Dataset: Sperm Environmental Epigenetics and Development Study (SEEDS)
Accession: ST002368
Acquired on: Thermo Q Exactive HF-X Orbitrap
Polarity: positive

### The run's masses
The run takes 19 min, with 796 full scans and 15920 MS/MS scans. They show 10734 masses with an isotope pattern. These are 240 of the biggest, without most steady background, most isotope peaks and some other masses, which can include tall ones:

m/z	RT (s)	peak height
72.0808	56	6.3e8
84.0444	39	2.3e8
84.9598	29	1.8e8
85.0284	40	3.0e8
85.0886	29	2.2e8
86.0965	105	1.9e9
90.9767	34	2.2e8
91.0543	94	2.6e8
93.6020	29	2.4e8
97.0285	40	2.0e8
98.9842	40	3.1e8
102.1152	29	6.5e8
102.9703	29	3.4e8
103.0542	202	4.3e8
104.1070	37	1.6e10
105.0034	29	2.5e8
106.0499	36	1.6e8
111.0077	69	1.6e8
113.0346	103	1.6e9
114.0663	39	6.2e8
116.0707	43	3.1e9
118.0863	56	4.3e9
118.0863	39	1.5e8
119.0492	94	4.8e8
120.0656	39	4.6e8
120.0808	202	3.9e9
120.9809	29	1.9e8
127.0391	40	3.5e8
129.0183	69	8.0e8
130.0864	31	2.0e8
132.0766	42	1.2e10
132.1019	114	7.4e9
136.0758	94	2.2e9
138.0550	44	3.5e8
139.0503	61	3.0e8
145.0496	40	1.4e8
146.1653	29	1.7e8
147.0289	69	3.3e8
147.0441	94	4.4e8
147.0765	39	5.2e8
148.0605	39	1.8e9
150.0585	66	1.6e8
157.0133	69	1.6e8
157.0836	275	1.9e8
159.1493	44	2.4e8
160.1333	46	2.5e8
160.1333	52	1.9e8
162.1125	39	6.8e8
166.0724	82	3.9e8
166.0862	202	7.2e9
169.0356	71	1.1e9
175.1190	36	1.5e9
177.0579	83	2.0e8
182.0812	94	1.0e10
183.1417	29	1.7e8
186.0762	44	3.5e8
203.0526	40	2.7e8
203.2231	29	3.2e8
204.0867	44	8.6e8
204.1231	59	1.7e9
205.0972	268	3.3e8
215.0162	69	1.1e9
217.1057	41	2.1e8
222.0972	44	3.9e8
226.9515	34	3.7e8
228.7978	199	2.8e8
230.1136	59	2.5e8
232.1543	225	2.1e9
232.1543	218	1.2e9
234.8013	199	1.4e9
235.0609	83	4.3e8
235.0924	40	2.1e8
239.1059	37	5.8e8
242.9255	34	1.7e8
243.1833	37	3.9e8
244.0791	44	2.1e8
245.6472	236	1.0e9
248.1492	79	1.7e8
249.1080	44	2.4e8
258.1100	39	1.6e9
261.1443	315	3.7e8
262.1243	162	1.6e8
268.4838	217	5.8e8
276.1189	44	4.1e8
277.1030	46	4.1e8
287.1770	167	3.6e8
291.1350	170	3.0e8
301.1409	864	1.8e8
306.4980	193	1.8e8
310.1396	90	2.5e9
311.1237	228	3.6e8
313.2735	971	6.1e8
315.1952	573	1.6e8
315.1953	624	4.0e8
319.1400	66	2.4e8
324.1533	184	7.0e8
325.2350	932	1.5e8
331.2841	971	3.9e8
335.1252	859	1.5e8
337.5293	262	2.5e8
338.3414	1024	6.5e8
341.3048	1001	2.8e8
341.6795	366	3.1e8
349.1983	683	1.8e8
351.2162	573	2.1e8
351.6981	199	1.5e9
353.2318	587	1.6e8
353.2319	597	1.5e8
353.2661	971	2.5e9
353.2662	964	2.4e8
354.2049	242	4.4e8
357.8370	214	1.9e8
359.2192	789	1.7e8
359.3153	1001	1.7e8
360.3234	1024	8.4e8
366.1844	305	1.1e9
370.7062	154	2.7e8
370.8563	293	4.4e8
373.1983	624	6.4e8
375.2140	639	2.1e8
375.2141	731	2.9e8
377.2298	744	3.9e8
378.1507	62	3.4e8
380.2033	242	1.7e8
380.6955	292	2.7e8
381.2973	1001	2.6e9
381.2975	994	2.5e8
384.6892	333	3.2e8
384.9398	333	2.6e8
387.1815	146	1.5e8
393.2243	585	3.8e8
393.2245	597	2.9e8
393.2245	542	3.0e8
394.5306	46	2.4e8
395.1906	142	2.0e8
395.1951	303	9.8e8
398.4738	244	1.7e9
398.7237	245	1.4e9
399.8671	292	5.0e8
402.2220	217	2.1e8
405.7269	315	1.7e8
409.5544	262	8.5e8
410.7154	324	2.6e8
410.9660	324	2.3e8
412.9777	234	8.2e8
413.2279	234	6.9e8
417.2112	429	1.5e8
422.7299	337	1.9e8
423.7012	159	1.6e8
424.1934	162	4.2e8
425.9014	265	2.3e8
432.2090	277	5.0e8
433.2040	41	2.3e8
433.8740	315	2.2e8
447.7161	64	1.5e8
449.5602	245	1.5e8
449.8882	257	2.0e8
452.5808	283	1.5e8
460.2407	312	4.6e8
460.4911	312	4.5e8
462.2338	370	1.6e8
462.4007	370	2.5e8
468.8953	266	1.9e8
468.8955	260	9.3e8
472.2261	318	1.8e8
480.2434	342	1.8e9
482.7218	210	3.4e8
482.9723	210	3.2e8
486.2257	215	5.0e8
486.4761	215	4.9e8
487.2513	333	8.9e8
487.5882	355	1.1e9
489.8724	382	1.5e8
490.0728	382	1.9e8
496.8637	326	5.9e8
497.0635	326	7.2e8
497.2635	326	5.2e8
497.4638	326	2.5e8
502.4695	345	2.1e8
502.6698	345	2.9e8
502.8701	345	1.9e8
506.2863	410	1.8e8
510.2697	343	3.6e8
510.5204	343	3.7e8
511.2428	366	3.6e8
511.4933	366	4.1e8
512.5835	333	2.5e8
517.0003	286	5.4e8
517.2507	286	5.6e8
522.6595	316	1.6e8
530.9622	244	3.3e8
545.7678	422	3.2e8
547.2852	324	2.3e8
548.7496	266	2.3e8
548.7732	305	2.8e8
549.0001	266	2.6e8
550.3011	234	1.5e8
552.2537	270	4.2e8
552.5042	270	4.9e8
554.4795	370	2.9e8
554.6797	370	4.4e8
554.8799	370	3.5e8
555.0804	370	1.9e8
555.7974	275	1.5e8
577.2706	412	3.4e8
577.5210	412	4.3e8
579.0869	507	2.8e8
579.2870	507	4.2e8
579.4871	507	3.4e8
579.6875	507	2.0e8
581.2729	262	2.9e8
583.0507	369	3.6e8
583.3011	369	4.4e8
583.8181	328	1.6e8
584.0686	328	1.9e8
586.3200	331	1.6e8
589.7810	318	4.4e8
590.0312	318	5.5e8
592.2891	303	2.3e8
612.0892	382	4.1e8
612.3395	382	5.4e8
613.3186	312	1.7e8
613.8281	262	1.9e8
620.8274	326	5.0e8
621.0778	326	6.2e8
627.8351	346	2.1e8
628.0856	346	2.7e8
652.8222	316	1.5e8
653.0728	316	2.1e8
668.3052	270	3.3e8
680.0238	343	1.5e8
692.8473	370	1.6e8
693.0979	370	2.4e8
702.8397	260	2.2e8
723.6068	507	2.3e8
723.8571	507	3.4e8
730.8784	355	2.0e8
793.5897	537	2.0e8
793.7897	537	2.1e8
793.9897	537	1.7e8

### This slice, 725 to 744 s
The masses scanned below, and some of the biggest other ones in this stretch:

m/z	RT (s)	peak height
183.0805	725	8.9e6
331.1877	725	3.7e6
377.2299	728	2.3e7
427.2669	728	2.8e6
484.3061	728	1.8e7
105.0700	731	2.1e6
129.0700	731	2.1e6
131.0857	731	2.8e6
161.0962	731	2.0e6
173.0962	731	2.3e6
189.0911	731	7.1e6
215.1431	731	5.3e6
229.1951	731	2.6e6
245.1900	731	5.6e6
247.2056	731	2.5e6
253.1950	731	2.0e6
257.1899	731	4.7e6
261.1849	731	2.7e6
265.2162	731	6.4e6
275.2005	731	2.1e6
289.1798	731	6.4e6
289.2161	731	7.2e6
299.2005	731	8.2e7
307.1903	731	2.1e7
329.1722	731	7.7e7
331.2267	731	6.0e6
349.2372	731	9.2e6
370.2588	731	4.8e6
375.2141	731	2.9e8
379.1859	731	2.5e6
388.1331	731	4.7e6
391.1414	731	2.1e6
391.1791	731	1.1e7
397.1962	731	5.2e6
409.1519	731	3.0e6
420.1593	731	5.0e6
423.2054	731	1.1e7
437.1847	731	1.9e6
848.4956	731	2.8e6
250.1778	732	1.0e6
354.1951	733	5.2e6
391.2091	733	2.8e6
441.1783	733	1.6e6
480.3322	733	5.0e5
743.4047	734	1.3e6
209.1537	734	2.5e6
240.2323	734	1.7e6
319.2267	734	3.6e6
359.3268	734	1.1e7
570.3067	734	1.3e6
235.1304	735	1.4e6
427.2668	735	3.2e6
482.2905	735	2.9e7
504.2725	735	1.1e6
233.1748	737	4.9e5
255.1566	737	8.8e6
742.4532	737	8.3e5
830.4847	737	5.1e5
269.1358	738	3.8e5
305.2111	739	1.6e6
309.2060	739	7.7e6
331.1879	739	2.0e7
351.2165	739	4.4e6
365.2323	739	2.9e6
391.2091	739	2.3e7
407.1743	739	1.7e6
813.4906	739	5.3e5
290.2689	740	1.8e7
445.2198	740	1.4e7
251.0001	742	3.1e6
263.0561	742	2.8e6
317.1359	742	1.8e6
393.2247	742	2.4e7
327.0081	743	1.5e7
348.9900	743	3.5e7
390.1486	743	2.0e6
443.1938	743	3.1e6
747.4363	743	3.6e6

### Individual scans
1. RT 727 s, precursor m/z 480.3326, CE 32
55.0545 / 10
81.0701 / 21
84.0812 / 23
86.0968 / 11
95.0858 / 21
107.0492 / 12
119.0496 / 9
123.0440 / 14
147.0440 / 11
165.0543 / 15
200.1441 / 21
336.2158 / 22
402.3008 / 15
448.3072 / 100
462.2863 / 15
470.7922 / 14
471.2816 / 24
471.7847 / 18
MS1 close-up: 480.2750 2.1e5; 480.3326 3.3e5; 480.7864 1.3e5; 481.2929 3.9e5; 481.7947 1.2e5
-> Best ion formula, uncertain: C27H46NO6+. The spectrum may be mixed.
Assigned peaks:
- 448.3072: C26H42NO5+ (CH4O lost)
- 402.3008: C25H40NO3+ (C2H6O3 lost)
- 200.1441: C14H18N+
- 165.0543: C9H9O3+
- 147.0440: C9H7O2+
- 123.0440: C7H7O2+
- 119.0496: C8H7O+
- 107.0492: C7H7O+
- 95.0858: C7H11+
- 86.0968: C5H12N+
- 84.0812: C5H10N+
- 81.0701: C6H9+
- 55.0545: C4H7+

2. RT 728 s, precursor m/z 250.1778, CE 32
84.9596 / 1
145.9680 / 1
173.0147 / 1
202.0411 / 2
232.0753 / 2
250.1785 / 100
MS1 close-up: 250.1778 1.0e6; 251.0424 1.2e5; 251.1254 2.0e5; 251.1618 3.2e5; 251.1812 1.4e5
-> Ion formula C13H25NNaO2+; adduct and structure open. This ion alone may not settle the call.

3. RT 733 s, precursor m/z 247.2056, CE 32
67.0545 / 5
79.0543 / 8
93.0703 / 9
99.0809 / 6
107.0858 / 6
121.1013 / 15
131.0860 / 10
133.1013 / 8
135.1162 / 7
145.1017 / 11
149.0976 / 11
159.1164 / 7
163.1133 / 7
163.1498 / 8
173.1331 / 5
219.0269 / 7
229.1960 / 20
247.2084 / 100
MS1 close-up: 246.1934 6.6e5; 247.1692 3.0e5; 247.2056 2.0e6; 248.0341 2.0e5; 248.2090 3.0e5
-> Losses from the precursor: H2O to 229.1960. By mass alone: 173.1331 C13H17+, 145.1017 C11H13+, 133.1013 C10H13+, 131.0860 C10H11+, 121.1013 C9H13+, 107.0858 C8H11+, 99.0809 C6H11O+, 93.0703 C7H9+, 79.0543 C6H7+, 67.0545 C5H7+.

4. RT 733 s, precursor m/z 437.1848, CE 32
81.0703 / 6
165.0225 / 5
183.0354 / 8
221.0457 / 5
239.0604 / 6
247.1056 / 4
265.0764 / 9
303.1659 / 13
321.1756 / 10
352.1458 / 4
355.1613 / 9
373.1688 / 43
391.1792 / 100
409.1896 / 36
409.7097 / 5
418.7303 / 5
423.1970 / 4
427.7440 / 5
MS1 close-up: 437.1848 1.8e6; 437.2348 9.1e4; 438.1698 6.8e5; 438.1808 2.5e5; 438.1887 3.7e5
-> Losses from the precursor: CO to 409.1896, CH2O2 to 391.1792, CH2O2 + H2O to 373.1688. By mass alone: 81.0703 C6H9+.

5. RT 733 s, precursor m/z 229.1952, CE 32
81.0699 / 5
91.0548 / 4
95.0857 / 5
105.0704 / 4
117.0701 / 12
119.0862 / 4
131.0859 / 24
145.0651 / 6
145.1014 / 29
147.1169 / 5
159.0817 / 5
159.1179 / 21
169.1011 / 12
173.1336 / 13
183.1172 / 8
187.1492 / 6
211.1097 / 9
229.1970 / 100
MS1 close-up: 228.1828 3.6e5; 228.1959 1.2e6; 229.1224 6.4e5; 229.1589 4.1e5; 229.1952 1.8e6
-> Losses from the precursor: C3H6 to 187.1492, C4H8 to 173.1336. By mass alone: 147.1169 C11H15+, 145.1014 C11H13+, 131.0859 C10H11+, 119.0862 C9H11+, 117.0701 C9H9+, 105.0704 C8H9+, 95.0857 C7H11+, 91.0548 C7H7+, 81.0699 C6H9+.

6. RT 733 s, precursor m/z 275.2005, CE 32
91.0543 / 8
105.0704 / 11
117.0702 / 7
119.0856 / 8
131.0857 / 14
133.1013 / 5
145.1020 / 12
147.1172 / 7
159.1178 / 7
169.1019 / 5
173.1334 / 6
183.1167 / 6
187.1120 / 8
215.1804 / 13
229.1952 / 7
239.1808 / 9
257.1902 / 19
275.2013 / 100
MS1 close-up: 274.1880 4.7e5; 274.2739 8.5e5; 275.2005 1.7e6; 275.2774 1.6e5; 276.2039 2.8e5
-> Ion formula C18H27O2+; adduct and structure open.
Assigned peaks:
- 275.2013: C18H27O2+ precursor
- 257.1902: C18H25O+ (H2O lost)
- 229.1952: C17H25+ (CH2O2 lost)
- 215.1804: C16H23+ (C2H4O2 lost)
- 187.1120: C13H15O+ (C5H12O lost)
- 173.1334: C13H17+
- 159.1178: C12H15+
- 147.1172: C11H15+
- 145.1020: C11H13+
- 133.1013: C10H13+
- 131.0857: C10H11+
- 119.0856: C9H11+
- 117.0702: C9H9+
- 105.0704: C8H9+
- 91.0543: C7H7+

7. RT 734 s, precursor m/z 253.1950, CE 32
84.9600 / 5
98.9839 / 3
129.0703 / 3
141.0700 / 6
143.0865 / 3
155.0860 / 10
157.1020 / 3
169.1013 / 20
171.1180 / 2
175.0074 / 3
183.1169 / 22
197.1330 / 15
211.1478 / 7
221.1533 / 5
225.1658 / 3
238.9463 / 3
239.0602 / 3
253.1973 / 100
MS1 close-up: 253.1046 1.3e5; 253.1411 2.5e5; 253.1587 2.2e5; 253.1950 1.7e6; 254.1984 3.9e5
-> Losses from the precursor: C3H6 to 211.1478, C4H8 to 197.1330. Formula candidates: C19H25+, score 0.88. If C19H25+: assigned ions: 211.1478 C16H19+, 197.1330 C15H17+, 183.1169 C14H15+, 171.1180 C13H15+, 169.1013 C13H13+, 157.1020 C12H13+, 155.0860 C12H11+, 143.0865 C11H11+, 141.0700 C11H9+, 129.0703 C10H9+.

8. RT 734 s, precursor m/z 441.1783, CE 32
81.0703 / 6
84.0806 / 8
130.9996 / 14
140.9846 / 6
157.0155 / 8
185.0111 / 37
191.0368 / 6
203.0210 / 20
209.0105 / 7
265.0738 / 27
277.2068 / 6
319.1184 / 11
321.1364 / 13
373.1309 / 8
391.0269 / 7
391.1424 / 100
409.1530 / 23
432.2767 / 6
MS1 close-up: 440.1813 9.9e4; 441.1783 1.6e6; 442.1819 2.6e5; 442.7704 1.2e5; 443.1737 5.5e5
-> Losses from the precursor: CH4O to 409.1530. By mass alone: 84.0806 C5H10N+, 81.0703 C6H9+. Formula candidates: C21H30ClN2O6+, score 0.31.

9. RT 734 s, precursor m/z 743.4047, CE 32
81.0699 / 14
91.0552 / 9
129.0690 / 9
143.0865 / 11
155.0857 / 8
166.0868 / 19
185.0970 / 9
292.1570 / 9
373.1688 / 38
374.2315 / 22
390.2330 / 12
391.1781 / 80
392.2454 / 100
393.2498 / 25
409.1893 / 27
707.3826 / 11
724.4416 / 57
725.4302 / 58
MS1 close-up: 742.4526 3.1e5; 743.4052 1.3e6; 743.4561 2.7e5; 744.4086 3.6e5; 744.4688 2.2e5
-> Losses from the precursor: 2 H2O to 707.3826. By mass alone: 166.0868 C9H12NO2+, 155.0857 C12H11+, 81.0699 C6H9+.

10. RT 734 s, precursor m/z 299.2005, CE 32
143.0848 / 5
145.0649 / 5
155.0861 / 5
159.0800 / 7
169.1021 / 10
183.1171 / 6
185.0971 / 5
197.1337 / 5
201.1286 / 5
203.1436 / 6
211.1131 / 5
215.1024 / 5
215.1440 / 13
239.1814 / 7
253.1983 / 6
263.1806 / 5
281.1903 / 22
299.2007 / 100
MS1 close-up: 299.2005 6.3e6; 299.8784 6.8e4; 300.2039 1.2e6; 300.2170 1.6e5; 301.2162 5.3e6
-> Ion formula C20H27O2+; adduct and structure open. May be an in-source fragment.
Assigned peaks:
- 299.2007: C20H27O2+ precursor
- 281.1903: C20H25O+ (H2O lost)
- 263.1806: C20H23+ (2 H2O lost)
- 215.1440: C15H19O+ (C5H8O lost)
- 203.1436: C14H19O+ (C6H8O lost)
- 201.1286: C14H17O+ (C6H10O lost)
- 185.0971: C13H13O+
- 183.1171: C14H15+
- 169.1021: C13H13+
- 159.0800: C11H11O+
- 155.0861: C12H11+
- 145.0649: C10H9O+
- 143.0848: C11H11+

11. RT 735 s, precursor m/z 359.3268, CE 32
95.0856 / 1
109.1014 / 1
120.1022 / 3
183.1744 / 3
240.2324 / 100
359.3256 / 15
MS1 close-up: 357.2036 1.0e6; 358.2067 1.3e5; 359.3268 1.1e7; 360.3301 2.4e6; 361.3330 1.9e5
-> Likely CCCCCCCCCCCC(=O)NCCC[N+](C)(C)CC(O)CO or a close isomer (C20H43N2O3, [M]+).
Assigned peaks:
- 359.3256: C20H43N2O3+ precursor
- 240.2324: C15H30NO+

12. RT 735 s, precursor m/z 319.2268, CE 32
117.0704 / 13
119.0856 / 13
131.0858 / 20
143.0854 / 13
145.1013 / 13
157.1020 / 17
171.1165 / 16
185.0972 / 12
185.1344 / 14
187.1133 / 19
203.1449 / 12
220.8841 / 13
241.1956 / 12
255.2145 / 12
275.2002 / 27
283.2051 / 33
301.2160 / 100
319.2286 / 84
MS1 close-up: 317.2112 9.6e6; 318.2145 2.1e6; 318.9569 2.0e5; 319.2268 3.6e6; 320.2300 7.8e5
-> Ion formula C20H31O3+; adduct and structure open.
Assigned peaks:
- 319.2286: C20H31O3+ precursor
- 301.2160: C20H29O2+ (H2O lost)
- 283.2051: C20H27O+ (2 H2O lost)
- 275.2002: C18H27O2+ (C2H4O lost)
- 241.1956: C18H25+ (C2H6O3 lost)
- 171.1165: C13H15+
- 157.1020: C12H13+
- 145.1013: C11H13+
- 143.0854: C11H11+
- 131.0858: C10H11+
- 119.0856: C9H11+
- 117.0704: C9H9+

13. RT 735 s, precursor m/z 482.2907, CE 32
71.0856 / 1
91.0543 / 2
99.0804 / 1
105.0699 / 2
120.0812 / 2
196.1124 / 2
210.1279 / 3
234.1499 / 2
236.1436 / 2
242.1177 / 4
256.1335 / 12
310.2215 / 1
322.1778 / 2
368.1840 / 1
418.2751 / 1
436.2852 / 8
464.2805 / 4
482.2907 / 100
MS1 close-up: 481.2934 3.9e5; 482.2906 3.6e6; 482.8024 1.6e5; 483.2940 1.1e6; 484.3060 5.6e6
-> Ion formula C29H40NO5+; adduct and structure open.
Assigned peaks:
- 482.2907: C29H40NO5+ precursor
- 464.2805: C29H38NO4+ (H2O lost)
- 436.2852: C28H38NO3+ (CH2O2 lost)
- 418.2751: C28H36NO2+ (CH2O2 + H2O lost)
- 322.1778: C18H26O5+•
- 256.1335: C16H18NO2+
- 242.1177: C15H16NO2+
- 236.1436: C17H18N+
- 234.1499: C14H20NO2+
- 210.1279: C15H16N+
- 196.1124: C14H14N+
- 120.0812: C8H10N+
- 105.0699: C8H9+
- 99.0804: C6H11O+
- 91.0543: C7H7+
- 71.0856: C5H11+

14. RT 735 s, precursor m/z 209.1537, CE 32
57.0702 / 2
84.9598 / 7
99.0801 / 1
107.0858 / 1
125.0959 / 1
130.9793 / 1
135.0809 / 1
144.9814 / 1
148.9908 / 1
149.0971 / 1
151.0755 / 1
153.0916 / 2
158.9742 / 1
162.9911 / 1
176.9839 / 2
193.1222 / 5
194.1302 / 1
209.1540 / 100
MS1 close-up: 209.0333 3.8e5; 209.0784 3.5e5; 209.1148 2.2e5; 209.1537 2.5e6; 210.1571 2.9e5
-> Ion C13H21O2+, likely [M+H]+ of C13H20O2; structure open.
Assigned peaks:
- 209.1540: C13H21O2+ precursor
- 194.1302: C12H18O2+•
- 193.1222: C12H17O2+ (CH4 lost)
- 153.0916: C9H13O2+ (C4H8 lost)
- 151.0755: C9H11O2+ (C4H10 lost)
- 149.0971: C10H13O+ (C3H8O lost)
- 135.0809: C9H11O+ (C4H10O lost)
- 125.0959: C8H13O+ (C5H8O lost)
- 107.0858: C8H11+
- 99.0801: C6H11O+
- 57.0702: C4H9+

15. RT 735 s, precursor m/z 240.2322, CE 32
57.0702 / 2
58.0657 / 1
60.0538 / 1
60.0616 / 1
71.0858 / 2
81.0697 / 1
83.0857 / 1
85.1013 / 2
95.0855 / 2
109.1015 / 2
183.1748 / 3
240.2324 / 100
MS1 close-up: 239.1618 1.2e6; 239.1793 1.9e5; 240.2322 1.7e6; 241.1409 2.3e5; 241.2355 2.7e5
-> Comes out with scan 11, whose fragments include this mass, so it may be a piece broken off in the ion source. Without that clue: Ion formula C15H30NO+; adduct and structure open.
Assigned peaks:
- 240.2324: C15H30NO+ precursor
- 183.1748: C12H23O+ (C3H7N lost)
- 109.1015: C8H13+
- 95.0855: C7H11+
- 85.1013: C6H13+
- 83.0857: C6H11+
- 81.0697: C6H9+
- 71.0858: C5H11+
- 58.0657: C3H8N+
- 57.0702: C4H9+

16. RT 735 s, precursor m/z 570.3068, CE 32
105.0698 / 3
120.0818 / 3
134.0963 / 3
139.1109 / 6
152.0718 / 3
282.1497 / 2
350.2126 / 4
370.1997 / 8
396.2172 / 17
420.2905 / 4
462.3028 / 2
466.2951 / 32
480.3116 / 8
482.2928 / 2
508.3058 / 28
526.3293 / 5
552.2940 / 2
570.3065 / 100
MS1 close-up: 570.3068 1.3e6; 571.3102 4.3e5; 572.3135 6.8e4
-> By mass alone: 134.0963 C9H12N+, 105.0698 C8H9+.

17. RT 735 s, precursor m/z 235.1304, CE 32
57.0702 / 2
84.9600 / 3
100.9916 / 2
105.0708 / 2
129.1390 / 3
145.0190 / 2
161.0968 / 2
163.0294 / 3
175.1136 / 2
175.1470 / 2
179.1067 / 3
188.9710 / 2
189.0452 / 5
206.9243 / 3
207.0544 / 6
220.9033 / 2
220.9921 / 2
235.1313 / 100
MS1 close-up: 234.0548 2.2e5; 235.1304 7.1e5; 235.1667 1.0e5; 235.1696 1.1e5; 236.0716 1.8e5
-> Ion formula C12H20NaO3+; adduct and structure open. This ion alone may not settle the call.

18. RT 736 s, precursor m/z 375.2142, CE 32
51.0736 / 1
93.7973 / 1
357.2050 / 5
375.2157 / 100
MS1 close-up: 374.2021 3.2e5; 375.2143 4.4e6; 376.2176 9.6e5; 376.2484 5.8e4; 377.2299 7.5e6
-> Ion C20H32NaO5+, likely [M+Na]+ of C20H32O5; structure open. A better scan would help confirm this.
Assigned peaks:
- 375.2157: C20H32NaO5+ precursor
- 357.2050: C20H30NaO4+ (H2O lost)
Possible structures for C20H32O5 [M+Na]+ (probability):
- Prostaglandin E2, CCCCCC(O)C=CC1C(O)CC(=O)C1CC=CCCCC(=O)O: 0.37
- PGI2, CCCCCC(O)C=CC1C(O)CC2OC(=CCCCC(=O)O)CC21: 0.16
- PGD2 (LMFA03010004), CCCCCC(O)C=CC1C(=O)CC(O)C1CC=CCCCC(=O)O: 0.07
- CCCCCC1C(=O)CC(O)C1C=CC(O)CC=CCCCC(=O)O: 0.04
- none of these: 0.36

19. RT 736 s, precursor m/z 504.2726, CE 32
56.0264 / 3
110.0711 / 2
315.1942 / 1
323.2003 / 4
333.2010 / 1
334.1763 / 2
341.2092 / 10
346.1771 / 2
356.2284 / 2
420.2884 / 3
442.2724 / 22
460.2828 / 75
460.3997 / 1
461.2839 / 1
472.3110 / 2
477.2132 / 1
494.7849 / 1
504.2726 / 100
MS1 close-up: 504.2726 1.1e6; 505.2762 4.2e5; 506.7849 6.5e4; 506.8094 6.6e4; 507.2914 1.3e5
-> Ion C29H39NNaO5+, likely [M+Na]+ of C29H39NO5; structure open.
Assigned peaks:
- 504.2726: C29H39NNaO5+ precursor
- 460.2828: C28H39NNaO3+ (CO2 lost)
- 442.2724: C28H37NNaO2+ (CH2O3 lost)
- 341.2092: C20H30NaO3+
- 323.2003: C22H27O2+

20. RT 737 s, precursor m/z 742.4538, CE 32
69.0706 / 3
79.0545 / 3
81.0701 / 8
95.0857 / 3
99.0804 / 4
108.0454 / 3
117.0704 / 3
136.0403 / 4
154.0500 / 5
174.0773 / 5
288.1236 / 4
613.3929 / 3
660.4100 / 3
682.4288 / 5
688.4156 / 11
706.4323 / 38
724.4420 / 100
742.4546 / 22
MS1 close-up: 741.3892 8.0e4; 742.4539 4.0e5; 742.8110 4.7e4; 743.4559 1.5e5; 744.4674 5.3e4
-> Losses from the precursor: H2O to 724.4420, 2 H2O to 706.4323. By mass alone: 81.0701 C6H9+.

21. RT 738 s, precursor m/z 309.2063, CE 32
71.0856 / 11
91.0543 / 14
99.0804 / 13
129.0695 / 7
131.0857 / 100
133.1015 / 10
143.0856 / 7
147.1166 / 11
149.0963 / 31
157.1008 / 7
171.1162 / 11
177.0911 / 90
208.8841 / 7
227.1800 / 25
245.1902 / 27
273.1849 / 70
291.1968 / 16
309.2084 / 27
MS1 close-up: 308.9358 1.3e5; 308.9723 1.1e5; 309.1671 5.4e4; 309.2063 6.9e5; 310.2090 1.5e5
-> Ion formula C18H29O4+; adduct and structure open.
Assigned peaks:
- 309.2084: C18H29O4+ precursor
- 291.1968: C18H27O3+ (H2O lost)
- 273.1849: C18H25O2+ (2 H2O lost)
- 245.1902: C17H25O+ (CH2O2 + H2O lost)
- 227.1800: C17H23+
- 177.0911: C11H13O2+
- 157.1008: C12H13+
- 149.0963: C10H13O+
- 147.1166: C11H15+
- 143.0856: C11H11+
- 133.1015: C10H13+
- 131.0857: C10H11+
- 129.0695: C10H9+
- 99.0804: C6H11O+
- 91.0543: C7H7+
- 71.0856: C5H11+

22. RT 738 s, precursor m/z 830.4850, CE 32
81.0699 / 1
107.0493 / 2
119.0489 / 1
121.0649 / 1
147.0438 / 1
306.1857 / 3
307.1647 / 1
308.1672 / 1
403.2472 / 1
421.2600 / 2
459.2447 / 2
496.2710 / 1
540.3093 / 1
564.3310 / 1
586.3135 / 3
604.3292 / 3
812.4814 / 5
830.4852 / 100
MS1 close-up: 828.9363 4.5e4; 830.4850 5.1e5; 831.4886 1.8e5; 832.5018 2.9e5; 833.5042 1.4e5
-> By mass alone: 121.0649 C8H9O+, 107.0493 C7H7O+, 81.0699 C6H9+.

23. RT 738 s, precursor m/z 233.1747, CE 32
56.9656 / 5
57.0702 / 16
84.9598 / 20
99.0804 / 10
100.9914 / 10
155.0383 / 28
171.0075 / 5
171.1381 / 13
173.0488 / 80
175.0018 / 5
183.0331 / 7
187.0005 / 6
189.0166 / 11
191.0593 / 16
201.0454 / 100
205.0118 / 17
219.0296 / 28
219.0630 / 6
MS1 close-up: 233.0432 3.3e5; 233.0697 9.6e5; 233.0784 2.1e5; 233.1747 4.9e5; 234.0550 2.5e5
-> Best ion formula, uncertain: C12H25O4+. The call may need more than this one scan. Some main peaks are unassigned, so the spectrum may be mixed. The spectrum may be mixed.

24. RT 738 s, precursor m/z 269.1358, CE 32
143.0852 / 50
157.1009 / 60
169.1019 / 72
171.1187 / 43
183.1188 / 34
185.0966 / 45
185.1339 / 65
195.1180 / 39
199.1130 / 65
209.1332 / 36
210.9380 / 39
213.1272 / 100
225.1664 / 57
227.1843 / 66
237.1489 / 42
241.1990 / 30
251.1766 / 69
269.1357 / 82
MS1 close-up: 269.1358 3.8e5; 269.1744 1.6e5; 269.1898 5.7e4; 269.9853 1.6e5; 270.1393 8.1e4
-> Best ion formula, uncertain: C12H22NaO5+. The call may need more than this one scan.

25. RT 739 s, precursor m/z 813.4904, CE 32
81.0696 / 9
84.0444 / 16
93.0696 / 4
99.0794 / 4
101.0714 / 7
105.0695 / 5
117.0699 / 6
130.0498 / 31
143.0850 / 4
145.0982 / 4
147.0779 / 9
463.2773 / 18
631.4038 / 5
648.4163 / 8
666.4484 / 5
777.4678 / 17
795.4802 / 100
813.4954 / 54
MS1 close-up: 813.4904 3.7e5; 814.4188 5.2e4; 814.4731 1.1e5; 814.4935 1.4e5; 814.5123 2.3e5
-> Losses from the precursor: H2O to 795.4802, 2 H2O to 777.4678. By mass alone: 130.0498 C5H8NO3+, 117.0699 C9H9+, 101.0714 C4H9N2O+, 84.0444 C4H6NO+, 81.0696 C6H9+.

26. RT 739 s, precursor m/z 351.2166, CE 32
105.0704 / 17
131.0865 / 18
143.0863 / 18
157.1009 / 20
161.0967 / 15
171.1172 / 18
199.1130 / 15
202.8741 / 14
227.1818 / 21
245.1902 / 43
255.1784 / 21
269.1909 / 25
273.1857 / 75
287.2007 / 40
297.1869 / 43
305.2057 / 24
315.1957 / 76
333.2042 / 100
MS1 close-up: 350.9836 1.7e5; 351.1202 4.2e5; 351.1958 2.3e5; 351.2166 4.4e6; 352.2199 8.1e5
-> Ion C20H31O5+, likely [M+H]+ of C20H30O5; structure open.
Assigned peaks:
- 315.1957: C20H27O3+ (2 H2O lost)
- 287.2007: C19H27O2+ (CH2O2 + H2O lost)
- 273.1857: C18H25O2+ (C2H6O3 lost)
- 269.1909: C19H25O+
- 245.1902: C17H25O+
- 171.1172: C13H15+
- 161.0967: C11H13O+
- 157.1009: C12H13+
- 143.0863: C11H11+
- 131.0865: C10H11+
- 105.0704: C8H9+

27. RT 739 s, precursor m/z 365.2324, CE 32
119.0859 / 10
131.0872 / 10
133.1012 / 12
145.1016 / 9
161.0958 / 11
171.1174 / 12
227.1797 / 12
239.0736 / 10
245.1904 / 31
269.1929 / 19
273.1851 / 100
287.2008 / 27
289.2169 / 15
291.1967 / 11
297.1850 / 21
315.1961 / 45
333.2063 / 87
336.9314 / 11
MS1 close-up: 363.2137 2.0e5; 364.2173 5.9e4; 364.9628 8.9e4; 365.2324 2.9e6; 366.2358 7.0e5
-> Ion C21H33O5+, likely [M+H]+ of C21H32O5; structure open.
Assigned peaks:
- 333.2063: C20H29O4+ (CH4O lost)
- 315.1961: C20H27O3+
- 297.1850: C20H25O2+
- 291.1967: C18H27O3+ (C3H6O2 lost)
- 289.2169: C19H29O2+ (C2H4O3 lost)
- 287.2008: C19H27O2+ (C2H6O3 lost)
- 273.1851: C18H25O2+ (C3H8O3 lost)
- 245.1904: C17H25O+
- 227.1797: C17H23+
- 171.1174: C13H15+
- 161.0958: C11H13O+
- 145.1016: C11H13+
- 133.1012: C10H13+
- 119.0859: C9H11+

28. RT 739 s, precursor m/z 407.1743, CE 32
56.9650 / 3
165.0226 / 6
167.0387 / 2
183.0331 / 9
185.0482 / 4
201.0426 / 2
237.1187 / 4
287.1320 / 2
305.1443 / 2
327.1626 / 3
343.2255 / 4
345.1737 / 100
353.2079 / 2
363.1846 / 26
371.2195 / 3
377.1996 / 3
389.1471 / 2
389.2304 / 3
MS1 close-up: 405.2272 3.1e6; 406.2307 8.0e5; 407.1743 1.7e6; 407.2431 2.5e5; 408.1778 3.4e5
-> Losses from the precursor: CO2 to 363.1846. Formula candidates: C19H27N4O4S+, score 0.22.

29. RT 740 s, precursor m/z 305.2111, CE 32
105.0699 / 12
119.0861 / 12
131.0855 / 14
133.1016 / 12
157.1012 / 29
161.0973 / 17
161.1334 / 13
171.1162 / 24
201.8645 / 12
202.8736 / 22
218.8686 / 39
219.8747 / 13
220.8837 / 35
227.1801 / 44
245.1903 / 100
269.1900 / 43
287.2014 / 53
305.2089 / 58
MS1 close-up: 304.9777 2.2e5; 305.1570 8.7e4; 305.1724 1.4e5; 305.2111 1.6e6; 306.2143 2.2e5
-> Losses from the precursor: H2O to 287.2014, 2 H2O to 269.1900, C2H4O2 to 245.1903. Formula candidates: C19H29O3+, score 0.90. If C19H29O3+: assigned product ions: 287.2014 C19H27O2+, 269.1900 C19H25O+, 245.1903 C17H25O+, 227.1801 C17H23+, 171.1162 C13H15+, 161.1334 C12H17+, 157.1012 C12H13+, 133.1016 C10H13+, 131.0855 C10H11+, 119.0861 C9H11+, 105.0699 C8H9+.

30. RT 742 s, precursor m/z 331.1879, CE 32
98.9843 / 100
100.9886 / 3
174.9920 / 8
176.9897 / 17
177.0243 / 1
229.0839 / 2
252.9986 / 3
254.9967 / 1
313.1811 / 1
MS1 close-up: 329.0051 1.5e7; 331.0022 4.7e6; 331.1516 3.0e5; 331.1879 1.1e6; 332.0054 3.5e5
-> Best ion formula, uncertain: C18H28NaO4+. The spectrum may be mixed.

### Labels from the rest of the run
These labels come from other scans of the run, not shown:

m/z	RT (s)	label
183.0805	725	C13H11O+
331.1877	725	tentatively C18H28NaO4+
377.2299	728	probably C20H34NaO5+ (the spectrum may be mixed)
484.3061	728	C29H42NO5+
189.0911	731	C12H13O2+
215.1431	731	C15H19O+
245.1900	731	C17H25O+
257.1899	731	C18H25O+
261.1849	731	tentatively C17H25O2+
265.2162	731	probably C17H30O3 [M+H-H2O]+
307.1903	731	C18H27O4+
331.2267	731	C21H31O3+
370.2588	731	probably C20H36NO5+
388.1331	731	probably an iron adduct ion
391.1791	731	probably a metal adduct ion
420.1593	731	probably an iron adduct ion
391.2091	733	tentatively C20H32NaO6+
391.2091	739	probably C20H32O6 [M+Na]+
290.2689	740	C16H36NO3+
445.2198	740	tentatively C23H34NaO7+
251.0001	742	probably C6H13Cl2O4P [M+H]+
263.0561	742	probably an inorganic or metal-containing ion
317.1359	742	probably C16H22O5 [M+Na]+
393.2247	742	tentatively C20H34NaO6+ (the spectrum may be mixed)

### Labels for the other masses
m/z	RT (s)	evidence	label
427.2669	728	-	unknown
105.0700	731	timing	probably an in-source fragment of the molecule that gives 275.2005 (C18H27O2+)
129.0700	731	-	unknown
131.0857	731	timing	probably an in-source fragment of the molecule that gives 275.2005 (C18H27O2+)
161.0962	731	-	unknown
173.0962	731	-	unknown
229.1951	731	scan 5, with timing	probably an in-source fragment of the molecule that gives 275.2005 (C18H27O2+)
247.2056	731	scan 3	unknown
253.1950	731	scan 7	unknown
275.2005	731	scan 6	C18H27O2+
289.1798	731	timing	probably [M+H-H2O]+ of the molecule that gives 307.1903 (C18H26O4)
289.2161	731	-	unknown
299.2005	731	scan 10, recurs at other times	C20H27O2+ (perhaps background, or a peak's tail)
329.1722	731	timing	probably [M+Na]+ of the molecule that gives 307.1903 (C18H26O4)
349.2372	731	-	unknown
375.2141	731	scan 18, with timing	probably [M+Na]+ of the molecule that gives 370.2588 (C20H32O5)
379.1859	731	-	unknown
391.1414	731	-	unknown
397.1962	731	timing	probably [M+2Na-H]+ of the molecule that gives 370.2588 (C20H32O5)
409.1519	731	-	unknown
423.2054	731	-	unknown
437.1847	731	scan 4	unknown
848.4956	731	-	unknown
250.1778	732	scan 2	probably C13H25NNaO2+
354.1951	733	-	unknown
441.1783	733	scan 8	unknown
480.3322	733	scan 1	tentatively C27H46NO6+ (the spectrum may be mixed)
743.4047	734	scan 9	unknown
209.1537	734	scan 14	probably C13H20O2 [M+H]+
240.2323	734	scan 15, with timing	C15H30NO+, probably an in-source fragment of the molecule that gives 359.3268 (likely CCCCCCCCCCCC(=O)NCCC[N+](C)(C)CC(O)CO or an isomer), usually a lab contaminant
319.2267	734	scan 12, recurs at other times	C20H31O3+ (perhaps background, or a peak's tail)
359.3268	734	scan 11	likely CCCCCCCCCCCC(=O)NCCC[N+](C)(C)CC(O)CO or an isomer, C20H43N2O3 [M]+, usually a lab contaminant
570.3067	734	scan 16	unknown
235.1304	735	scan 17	probably C12H20NaO3+
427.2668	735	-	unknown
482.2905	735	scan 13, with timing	probably [M+H]+ of the molecule that gives 504.2725 (C29H39NO5)
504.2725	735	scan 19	probably C29H39NO5 [M+Na]+
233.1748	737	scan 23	tentatively C12H25O4+ (the spectrum may be mixed)
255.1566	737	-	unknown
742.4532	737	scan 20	unknown
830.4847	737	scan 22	unknown
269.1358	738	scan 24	tentatively C12H22NaO5+
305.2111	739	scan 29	unknown
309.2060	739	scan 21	C18H29O4+
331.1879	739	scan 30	tentatively C18H28NaO4+ (the spectrum may be mixed)
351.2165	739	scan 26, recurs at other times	probably C20H30O5 [M+H]+ (perhaps background, or a peak's tail)
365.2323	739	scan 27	probably C21H32O5 [M+H]+
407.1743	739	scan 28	unknown
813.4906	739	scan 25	unknown
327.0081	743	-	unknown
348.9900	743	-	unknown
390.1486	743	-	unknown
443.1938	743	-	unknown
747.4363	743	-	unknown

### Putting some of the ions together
- At 731 s, 3 masses probably come from one molecule, C18H26O4: 307.1903 [M+H]+, 329.1722 [M+Na]+ and 289.1798 [M+H-H2O]+.
- At 731 s, 3 masses probably come from one molecule, C20H32O5: 370.2588 [M+NH4]+, 375.2141 [M+Na]+ and 397.1962 [M+2Na-H]+.
- At 734 s, 2 masses probably come from one molecule, likely CCCCCCCCCCCC(=O)NCCC[N+](C)(C)CC(O)CO or an isomer (C20H43N2O3), usually a lab contaminant: 359.3268 [M]+ and 240.2323 fragment.
- At 735 s, 2 masses probably come from one molecule, C29H39NO5: 504.2725 [M+Na]+ and 482.2905 [M+H]+.